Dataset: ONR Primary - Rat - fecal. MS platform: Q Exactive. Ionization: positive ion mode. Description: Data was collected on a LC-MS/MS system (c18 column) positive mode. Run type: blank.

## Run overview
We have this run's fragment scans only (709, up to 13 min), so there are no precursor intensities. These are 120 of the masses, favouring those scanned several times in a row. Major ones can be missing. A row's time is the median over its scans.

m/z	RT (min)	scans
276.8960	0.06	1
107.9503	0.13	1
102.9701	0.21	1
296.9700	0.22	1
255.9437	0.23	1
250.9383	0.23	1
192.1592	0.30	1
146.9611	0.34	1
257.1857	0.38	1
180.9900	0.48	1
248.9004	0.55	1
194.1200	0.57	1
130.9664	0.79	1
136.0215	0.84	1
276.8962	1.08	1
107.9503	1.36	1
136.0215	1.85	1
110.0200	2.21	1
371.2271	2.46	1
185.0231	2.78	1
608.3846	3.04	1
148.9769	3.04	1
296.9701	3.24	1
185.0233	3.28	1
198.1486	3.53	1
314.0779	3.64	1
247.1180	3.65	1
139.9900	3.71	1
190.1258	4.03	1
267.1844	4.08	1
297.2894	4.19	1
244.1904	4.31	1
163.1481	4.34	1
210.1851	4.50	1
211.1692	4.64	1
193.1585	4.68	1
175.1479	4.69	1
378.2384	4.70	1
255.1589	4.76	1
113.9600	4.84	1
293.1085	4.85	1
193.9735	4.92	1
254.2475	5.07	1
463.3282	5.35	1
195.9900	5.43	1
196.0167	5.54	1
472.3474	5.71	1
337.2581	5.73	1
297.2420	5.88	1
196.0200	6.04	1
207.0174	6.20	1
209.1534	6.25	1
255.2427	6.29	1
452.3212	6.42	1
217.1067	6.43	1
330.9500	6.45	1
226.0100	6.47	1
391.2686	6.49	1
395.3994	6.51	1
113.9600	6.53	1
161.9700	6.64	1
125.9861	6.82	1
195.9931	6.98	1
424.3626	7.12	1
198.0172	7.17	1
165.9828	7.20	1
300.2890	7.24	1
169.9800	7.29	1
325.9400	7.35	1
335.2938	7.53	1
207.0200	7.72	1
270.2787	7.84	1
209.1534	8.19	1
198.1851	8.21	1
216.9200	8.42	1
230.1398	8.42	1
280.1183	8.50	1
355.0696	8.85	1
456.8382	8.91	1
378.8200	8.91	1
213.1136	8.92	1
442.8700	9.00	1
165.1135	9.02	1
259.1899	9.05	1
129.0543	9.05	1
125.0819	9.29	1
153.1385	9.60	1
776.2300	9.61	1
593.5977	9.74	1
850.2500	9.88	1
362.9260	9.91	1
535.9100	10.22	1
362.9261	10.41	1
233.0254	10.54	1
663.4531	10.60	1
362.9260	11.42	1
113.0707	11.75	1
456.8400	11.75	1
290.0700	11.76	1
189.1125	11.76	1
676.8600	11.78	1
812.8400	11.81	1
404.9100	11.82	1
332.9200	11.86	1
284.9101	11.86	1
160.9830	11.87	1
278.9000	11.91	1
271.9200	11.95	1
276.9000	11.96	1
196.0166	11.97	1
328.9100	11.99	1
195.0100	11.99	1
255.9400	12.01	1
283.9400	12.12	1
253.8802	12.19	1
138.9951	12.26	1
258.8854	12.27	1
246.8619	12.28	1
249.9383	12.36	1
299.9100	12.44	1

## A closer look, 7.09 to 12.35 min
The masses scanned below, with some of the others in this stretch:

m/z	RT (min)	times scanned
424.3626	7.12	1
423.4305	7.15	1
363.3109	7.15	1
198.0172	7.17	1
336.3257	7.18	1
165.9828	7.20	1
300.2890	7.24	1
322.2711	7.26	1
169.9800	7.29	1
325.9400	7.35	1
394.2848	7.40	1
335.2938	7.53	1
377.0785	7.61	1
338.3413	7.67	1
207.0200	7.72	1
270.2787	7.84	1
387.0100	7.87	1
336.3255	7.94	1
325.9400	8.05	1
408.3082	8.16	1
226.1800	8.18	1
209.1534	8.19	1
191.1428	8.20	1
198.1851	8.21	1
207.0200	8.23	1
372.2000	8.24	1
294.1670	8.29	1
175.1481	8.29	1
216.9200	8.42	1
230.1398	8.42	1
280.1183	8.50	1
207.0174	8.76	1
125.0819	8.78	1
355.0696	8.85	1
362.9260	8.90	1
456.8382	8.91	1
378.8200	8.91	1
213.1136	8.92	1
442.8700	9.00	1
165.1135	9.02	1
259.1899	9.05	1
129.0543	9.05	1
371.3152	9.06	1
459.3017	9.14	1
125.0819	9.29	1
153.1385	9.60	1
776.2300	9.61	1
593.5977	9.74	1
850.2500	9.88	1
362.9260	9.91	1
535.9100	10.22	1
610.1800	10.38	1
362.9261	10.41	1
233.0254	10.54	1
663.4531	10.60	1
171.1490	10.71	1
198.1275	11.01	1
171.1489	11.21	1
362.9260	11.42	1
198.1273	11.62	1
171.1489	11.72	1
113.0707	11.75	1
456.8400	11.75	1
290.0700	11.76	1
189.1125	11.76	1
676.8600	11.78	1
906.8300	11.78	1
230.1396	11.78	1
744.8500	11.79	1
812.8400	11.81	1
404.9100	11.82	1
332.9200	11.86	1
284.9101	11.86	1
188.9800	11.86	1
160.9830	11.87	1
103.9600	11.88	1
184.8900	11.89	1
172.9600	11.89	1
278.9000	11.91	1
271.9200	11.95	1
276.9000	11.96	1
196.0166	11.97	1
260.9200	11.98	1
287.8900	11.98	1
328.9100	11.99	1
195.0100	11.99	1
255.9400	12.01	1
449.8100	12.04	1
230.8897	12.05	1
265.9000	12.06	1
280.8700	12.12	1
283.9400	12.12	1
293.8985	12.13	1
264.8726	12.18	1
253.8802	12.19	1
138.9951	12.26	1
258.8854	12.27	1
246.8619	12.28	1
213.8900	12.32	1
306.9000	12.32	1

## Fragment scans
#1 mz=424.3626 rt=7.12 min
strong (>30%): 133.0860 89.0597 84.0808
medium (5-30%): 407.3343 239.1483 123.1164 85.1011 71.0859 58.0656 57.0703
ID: Composition C22H50NO6+; not identified further. (p = 0.99) Class: Organooxygen compounds.

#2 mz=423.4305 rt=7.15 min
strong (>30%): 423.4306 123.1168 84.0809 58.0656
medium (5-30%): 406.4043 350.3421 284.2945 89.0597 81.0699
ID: Likely N-(2,2,6,6-tetramethylpiperidin-4-yl)octadecanamide, CCCCCCCCCCCCCCCCCC(=O)NC1CC(C)(C)NC(C)(C)C1 or a close isomer (C27H54N2O, [M+H]+). (p = 0.78)

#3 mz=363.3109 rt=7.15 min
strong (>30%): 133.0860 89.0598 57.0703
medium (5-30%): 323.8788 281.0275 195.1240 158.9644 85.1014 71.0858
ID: Tentative: 3,6,9,12-Tetraoxatetracosan-1-ol (C20H42O5, [M+H]+), CCCCCCCCCCCCOCCOCCOCCOCCO, or a close isomer. Chain isomers are possible.

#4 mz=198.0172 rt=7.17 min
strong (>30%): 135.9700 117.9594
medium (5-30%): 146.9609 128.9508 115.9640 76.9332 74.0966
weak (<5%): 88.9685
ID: Likely inorganic or metal-containing ion. (p = 0.80)

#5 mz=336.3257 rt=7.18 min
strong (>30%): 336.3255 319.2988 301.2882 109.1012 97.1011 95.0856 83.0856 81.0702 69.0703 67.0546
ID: Tentatively the lipid FA 22:2 amide (C22H41NO, [M+H]+). (p = 0.91)

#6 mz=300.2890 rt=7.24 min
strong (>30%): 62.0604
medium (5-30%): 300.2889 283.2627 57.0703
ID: C18H37NO2, seen as [M+H]+. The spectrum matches Palmitoylethanolamide, CCCCCCCCCCCCCCCC(=O)NCCO (MSI level 2). Lipid shorthand: NAE 16:0. Chain isomers are possible.

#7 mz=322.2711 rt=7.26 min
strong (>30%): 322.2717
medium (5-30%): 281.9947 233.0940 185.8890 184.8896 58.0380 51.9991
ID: Elutes with scan 6, and the two masses fit one molecule, C18H37NO2, as [M+H]+ there and [M+Na]+ here. That would make the ion C18H37NNaO2+.

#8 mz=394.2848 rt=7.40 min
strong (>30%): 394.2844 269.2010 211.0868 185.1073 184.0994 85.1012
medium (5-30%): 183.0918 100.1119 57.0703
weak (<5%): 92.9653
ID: Ion C25H36N3O+, likely [M+H]+ of C25H35N3O; structure open. (p = 0.95) Class: Benzene and substituted derivatives.

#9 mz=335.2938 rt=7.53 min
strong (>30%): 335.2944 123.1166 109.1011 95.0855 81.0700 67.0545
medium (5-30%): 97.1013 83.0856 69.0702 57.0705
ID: Composition C22H39O2+; not identified further. (p = 1.00) Class: Fatty Acyls.

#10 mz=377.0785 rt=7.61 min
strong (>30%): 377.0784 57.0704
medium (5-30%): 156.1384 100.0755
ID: Unassigned.

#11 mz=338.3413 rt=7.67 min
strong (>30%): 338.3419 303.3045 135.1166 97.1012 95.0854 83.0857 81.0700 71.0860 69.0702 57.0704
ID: C22H43NO, seen as [M+H]+: FA 22:1 amide. Belongs to fatty acid amide.

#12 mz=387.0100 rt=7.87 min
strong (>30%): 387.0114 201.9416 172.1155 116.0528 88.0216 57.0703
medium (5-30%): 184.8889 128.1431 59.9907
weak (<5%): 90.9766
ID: Not annotated.

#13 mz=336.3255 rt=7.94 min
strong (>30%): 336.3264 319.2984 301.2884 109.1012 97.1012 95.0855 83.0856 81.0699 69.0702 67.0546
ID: Tentatively the lipid FA 22:2 amide (C22H41NO, [M+H]+). (p = 0.91)

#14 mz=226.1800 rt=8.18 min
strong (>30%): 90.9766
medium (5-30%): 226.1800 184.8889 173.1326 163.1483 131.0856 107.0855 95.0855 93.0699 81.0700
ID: Composition C13H24NO2+; not identified further. (p = 1.00)

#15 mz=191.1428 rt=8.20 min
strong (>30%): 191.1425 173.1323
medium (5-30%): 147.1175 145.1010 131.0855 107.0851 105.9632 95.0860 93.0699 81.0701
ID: Composition C13H19O+; not identified further. (p = 1.00)

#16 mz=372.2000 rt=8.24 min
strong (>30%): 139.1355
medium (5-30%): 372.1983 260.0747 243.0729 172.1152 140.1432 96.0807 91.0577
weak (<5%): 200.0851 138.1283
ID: Unassigned.

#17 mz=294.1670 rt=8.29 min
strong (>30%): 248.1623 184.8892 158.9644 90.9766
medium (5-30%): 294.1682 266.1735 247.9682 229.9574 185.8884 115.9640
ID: Precursor loses CO to 266.1735, CH2O2 to 248.1623.

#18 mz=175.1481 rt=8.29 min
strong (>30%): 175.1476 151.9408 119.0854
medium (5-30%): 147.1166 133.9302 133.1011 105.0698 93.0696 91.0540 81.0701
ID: Composition C13H19+; not identified further. (p = 1.00)

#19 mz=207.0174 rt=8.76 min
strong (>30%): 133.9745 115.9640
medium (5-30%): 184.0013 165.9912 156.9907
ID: Likely inorganic or metal-containing ion. (p = 0.80)

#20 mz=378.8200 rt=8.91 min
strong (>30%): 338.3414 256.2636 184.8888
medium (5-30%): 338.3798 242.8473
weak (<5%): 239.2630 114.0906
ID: Likely inorganic or metal-containing ion. This scan alone may not settle the call. (p = 0.78)

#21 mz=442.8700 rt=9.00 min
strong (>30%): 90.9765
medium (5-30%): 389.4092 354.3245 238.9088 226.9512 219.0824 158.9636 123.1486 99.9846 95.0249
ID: Likely inorganic or metal-containing ion. (p = 0.80)

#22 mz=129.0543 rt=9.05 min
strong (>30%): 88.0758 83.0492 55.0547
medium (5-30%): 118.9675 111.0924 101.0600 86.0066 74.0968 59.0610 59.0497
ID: Composition C6H9O3+; not identified further. This scan alone may not settle the call. (p = 0.97)

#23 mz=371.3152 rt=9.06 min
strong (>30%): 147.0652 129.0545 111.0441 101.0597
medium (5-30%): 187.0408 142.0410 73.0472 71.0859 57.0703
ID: Putatively Di(2-ethylhexyl) adipate (C22H42O4, [M+H]+): CCCCC(CC)COC(=O)CCCCC(=O)OCC(CC)CCCC

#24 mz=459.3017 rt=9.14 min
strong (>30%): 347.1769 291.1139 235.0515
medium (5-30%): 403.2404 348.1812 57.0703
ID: Ion C28H44O3P+, likely [M+H]+ of C28H43O3P; structure open. (p = 0.91). Class: Benzene and substituted derivatives.
Chance of each structure for C28H43O3P [M+H]+: bis(2,4-ditert-butylphenyl) hydrogen phosphite, CC(C)(C)c1ccc(OP(O)Oc2ccc(C(C)(C)C)cc2C(C)(C)C)c(C(C)(C)C)c1, p=0.49; bis(3,5-ditert-butylphenyl) hydrogen phosphite, CC(C)(C)c1cc(OP(O)Oc2cc(C(C)(C)C)cc(C(C)(C)C)c2)cc(C(C)(C)C)c1, p=0.03; bis(3,4-ditert-butylphenyl) hydrogen phosphite, CC(C)(C)c1ccc(OP(O)Oc2ccc(C(C)(C)C)c(C(C)(C)C)c2)cc1C(C)(C)C, p=0.03; other, p=0.45

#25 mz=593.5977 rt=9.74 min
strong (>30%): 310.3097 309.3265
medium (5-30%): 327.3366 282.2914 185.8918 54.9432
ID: Likely CCCCCCCCCCCCCCCCCC(=O)NCCNC(=O)CCCCCCCCCCCCCCCCC or a close isomer (C38H76N2O2, [M+H]+). (p = 0.74) Class: Fatty Acyls.

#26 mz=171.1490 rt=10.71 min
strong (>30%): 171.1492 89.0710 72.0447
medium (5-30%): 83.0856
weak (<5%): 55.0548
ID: Ion C9H19N2O+, likely [M+H]+ of C9H18N2O; structure open. (p = 0.91).
Chance of each structure for C9H18N2O [M+H]+: 3-Cyclohexyl-1,1-dimethylurea, CN(C)C(=O)NC1CCCCC1, p=0.28; other, p=0.72

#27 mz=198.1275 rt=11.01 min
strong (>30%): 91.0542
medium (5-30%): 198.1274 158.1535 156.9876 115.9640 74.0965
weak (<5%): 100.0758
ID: Composition C14H16N+; not identified further. (p = 1.00)

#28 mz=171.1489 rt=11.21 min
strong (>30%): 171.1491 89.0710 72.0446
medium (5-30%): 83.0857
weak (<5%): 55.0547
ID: Ion C9H19N2O+, likely [M+H]+ of C9H18N2O; structure open. (p = 0.91).
Chance of each structure for C9H18N2O [M+H]+: 3-Cyclohexyl-1,1-dimethylurea, CN(C)C(=O)NC1CCCCC1, p=0.28; other, p=0.72

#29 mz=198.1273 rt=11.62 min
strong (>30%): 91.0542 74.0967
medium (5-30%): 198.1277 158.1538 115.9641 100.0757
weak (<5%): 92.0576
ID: Composition C14H16N+; not identified further. (p = 1.00) Class: Benzene and substituted derivatives.

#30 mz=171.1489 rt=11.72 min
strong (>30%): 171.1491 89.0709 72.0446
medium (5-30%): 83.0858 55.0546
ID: Ion C9H19N2O+, likely [M+H]+ of C9H18N2O; structure open. (p = 0.90).
Chance of each structure for C9H18N2O [M+H]+: 3-Cyclohexyl-1,1-dimethylurea, CN(C)C(=O)NC1CCCCC1, p=0.28; other, p=0.72

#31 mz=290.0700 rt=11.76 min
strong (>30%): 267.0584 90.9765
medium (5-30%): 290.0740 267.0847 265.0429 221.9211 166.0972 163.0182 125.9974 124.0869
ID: Unassigned.

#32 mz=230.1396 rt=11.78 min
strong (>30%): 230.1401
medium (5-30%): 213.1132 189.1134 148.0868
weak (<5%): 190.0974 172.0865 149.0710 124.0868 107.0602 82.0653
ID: Composition C12H16N5+; not identified further. (p = 1.00) Class: Diazines.

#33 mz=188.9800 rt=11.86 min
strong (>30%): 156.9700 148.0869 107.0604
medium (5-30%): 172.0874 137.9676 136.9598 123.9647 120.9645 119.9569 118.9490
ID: Likely inorganic or metal-containing ion. This scan alone may not settle the call. (p = 0.78)

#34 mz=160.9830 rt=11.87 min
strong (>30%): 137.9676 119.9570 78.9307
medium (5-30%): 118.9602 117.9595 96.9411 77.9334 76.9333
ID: Likely inorganic or metal-containing ion. (p = 0.80)

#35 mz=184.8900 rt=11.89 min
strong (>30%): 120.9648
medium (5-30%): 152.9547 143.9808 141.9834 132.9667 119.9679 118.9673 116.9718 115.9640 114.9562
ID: Likely inorganic or metal-containing ion. (p = 0.80)

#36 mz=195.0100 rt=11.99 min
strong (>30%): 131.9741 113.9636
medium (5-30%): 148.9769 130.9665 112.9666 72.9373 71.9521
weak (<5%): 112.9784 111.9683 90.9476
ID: Likely inorganic or metal-containing ion. (p = 0.80)

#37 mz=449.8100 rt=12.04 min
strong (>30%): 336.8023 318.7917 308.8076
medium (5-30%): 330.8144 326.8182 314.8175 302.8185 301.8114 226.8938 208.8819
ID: Likely inorganic or metal-containing ion. (p = 0.80)

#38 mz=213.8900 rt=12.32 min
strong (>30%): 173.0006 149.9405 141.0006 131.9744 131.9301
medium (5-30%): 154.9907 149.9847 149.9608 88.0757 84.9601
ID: Unassigned.

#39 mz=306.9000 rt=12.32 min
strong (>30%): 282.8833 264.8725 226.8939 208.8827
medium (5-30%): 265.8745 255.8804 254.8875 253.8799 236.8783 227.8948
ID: Likely inorganic or metal-containing ion. (p = 0.80)

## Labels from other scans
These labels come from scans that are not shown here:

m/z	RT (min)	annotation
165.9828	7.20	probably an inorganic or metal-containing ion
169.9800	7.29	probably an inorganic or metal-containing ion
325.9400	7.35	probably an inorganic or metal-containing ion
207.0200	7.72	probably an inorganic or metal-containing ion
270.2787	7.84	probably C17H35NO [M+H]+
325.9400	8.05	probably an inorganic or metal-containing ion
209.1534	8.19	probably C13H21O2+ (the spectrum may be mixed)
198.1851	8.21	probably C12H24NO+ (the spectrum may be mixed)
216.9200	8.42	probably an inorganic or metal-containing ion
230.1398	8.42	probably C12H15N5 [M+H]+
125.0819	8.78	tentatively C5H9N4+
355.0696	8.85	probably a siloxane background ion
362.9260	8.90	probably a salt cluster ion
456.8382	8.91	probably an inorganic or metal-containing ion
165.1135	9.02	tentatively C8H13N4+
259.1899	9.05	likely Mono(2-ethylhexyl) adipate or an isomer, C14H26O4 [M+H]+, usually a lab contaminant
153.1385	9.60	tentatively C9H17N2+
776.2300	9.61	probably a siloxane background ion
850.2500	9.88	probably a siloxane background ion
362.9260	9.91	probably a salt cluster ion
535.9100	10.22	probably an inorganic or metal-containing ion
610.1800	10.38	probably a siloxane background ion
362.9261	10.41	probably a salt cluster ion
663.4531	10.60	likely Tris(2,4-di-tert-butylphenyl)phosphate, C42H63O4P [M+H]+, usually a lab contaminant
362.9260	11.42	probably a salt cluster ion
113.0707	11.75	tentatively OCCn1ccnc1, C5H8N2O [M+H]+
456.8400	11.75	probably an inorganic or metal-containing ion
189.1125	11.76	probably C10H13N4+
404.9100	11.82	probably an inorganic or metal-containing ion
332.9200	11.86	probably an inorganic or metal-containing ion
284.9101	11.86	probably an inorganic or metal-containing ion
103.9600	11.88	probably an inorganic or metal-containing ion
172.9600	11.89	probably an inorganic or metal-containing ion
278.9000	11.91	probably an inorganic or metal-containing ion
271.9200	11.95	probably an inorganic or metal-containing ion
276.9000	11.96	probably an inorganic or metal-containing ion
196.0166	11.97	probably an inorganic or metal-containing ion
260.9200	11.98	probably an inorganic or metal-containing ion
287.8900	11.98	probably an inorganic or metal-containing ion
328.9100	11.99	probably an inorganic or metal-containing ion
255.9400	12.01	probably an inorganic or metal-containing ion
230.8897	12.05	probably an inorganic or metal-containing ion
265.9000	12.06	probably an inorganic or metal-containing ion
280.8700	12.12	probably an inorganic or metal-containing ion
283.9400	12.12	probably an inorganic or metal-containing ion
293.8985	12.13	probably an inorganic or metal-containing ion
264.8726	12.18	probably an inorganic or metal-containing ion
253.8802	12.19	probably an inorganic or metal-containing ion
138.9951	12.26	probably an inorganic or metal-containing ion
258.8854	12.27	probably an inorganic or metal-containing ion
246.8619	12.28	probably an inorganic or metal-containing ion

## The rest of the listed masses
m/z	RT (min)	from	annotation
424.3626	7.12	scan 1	C22H50NO6+
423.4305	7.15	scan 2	likely N-(2,2,6,6-tetramethylpiperidin-4-yl)octadecanamide or an isomer, C27H54N2O [M+H]+, usually a lab contaminant
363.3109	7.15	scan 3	tentatively 3,6,9,12-Tetraoxatetracosan-1-ol or an isomer, C20H42O5 [M+H]+, usually a lab contaminant
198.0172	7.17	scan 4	probably an inorganic or metal-containing ion
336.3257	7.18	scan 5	tentatively FA 22:2 amide, C22H41NO [M+H]+, usually a lab contaminant
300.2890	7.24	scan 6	putatively Palmitoylethanolamide or an isomer, C18H37NO2 [M+H]+
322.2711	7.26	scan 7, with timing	probably [M+Na]+ of the molecule that gives 300.2890 (putatively Palmitoylethanolamide or an isomer)
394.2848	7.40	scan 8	probably C25H35N3O [M+H]+
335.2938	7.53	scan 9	C22H39O2+
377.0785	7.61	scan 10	unlabelled
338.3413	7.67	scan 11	putatively FA 22:1 amide, C22H43NO [M+H]+, usually a lab contaminant
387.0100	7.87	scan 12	unlabelled
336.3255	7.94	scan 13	tentatively FA 22:2 amide, C22H41NO [M+H]+, usually a lab contaminant
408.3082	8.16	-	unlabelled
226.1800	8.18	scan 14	C13H24NO2+
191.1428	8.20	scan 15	C13H19O+
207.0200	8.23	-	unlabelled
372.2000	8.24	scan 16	unlabelled
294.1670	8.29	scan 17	unlabelled
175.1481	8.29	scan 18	C13H19+
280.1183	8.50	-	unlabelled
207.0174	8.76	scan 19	probably an inorganic or metal-containing ion
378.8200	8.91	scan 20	probably an inorganic or metal-containing ion
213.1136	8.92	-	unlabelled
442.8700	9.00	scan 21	probably an inorganic or metal-containing ion
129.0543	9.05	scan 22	probably C6H9O3+
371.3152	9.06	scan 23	putatively Di(2-ethylhexyl) adipate, C22H42O4 [M+H]+, usually a lab contaminant
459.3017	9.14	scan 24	probably C28H43O3P [M+H]+
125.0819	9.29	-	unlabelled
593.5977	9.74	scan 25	likely CCCCCCCCCCCCCCCCCC(=O)NCCNC(=O)CCCCCCCCCCCCCCCCC or an isomer, C38H76N2O2 [M+H]+, usually a lab contaminant
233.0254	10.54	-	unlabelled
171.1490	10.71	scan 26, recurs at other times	probably C9H18N2O [M+H]+ (perhaps background, or a peak's tail)
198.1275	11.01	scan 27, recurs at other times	C14H16N+ (perhaps background, or a peak's tail)
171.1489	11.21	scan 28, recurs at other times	probably C9H18N2O [M+H]+ (perhaps background, or a peak's tail)
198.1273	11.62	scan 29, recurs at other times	C14H16N+ (perhaps background, or a peak's tail)
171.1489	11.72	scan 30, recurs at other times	probably C9H18N2O [M+H]+ (perhaps background, or a peak's tail)
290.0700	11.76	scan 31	unlabelled
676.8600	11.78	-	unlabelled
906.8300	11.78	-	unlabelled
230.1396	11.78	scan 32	C12H16N5+
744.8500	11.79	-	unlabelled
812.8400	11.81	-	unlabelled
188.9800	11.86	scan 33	probably an inorganic or metal-containing ion
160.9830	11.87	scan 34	probably an inorganic or metal-containing ion
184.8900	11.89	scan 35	probably an inorganic or metal-containing ion
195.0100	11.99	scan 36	probably an inorganic or metal-containing ion
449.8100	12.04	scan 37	probably an inorganic or metal-containing ion
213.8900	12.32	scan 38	unlabelled
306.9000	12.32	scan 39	probably an inorganic or metal-containing ion

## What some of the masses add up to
- At 7.24 min, 2 masses probably come from one molecule, putatively Palmitoylethanolamide or an isomer (C18H37NO2): 300.2890 [M+H]+ and 322.2711 [M+Na]+.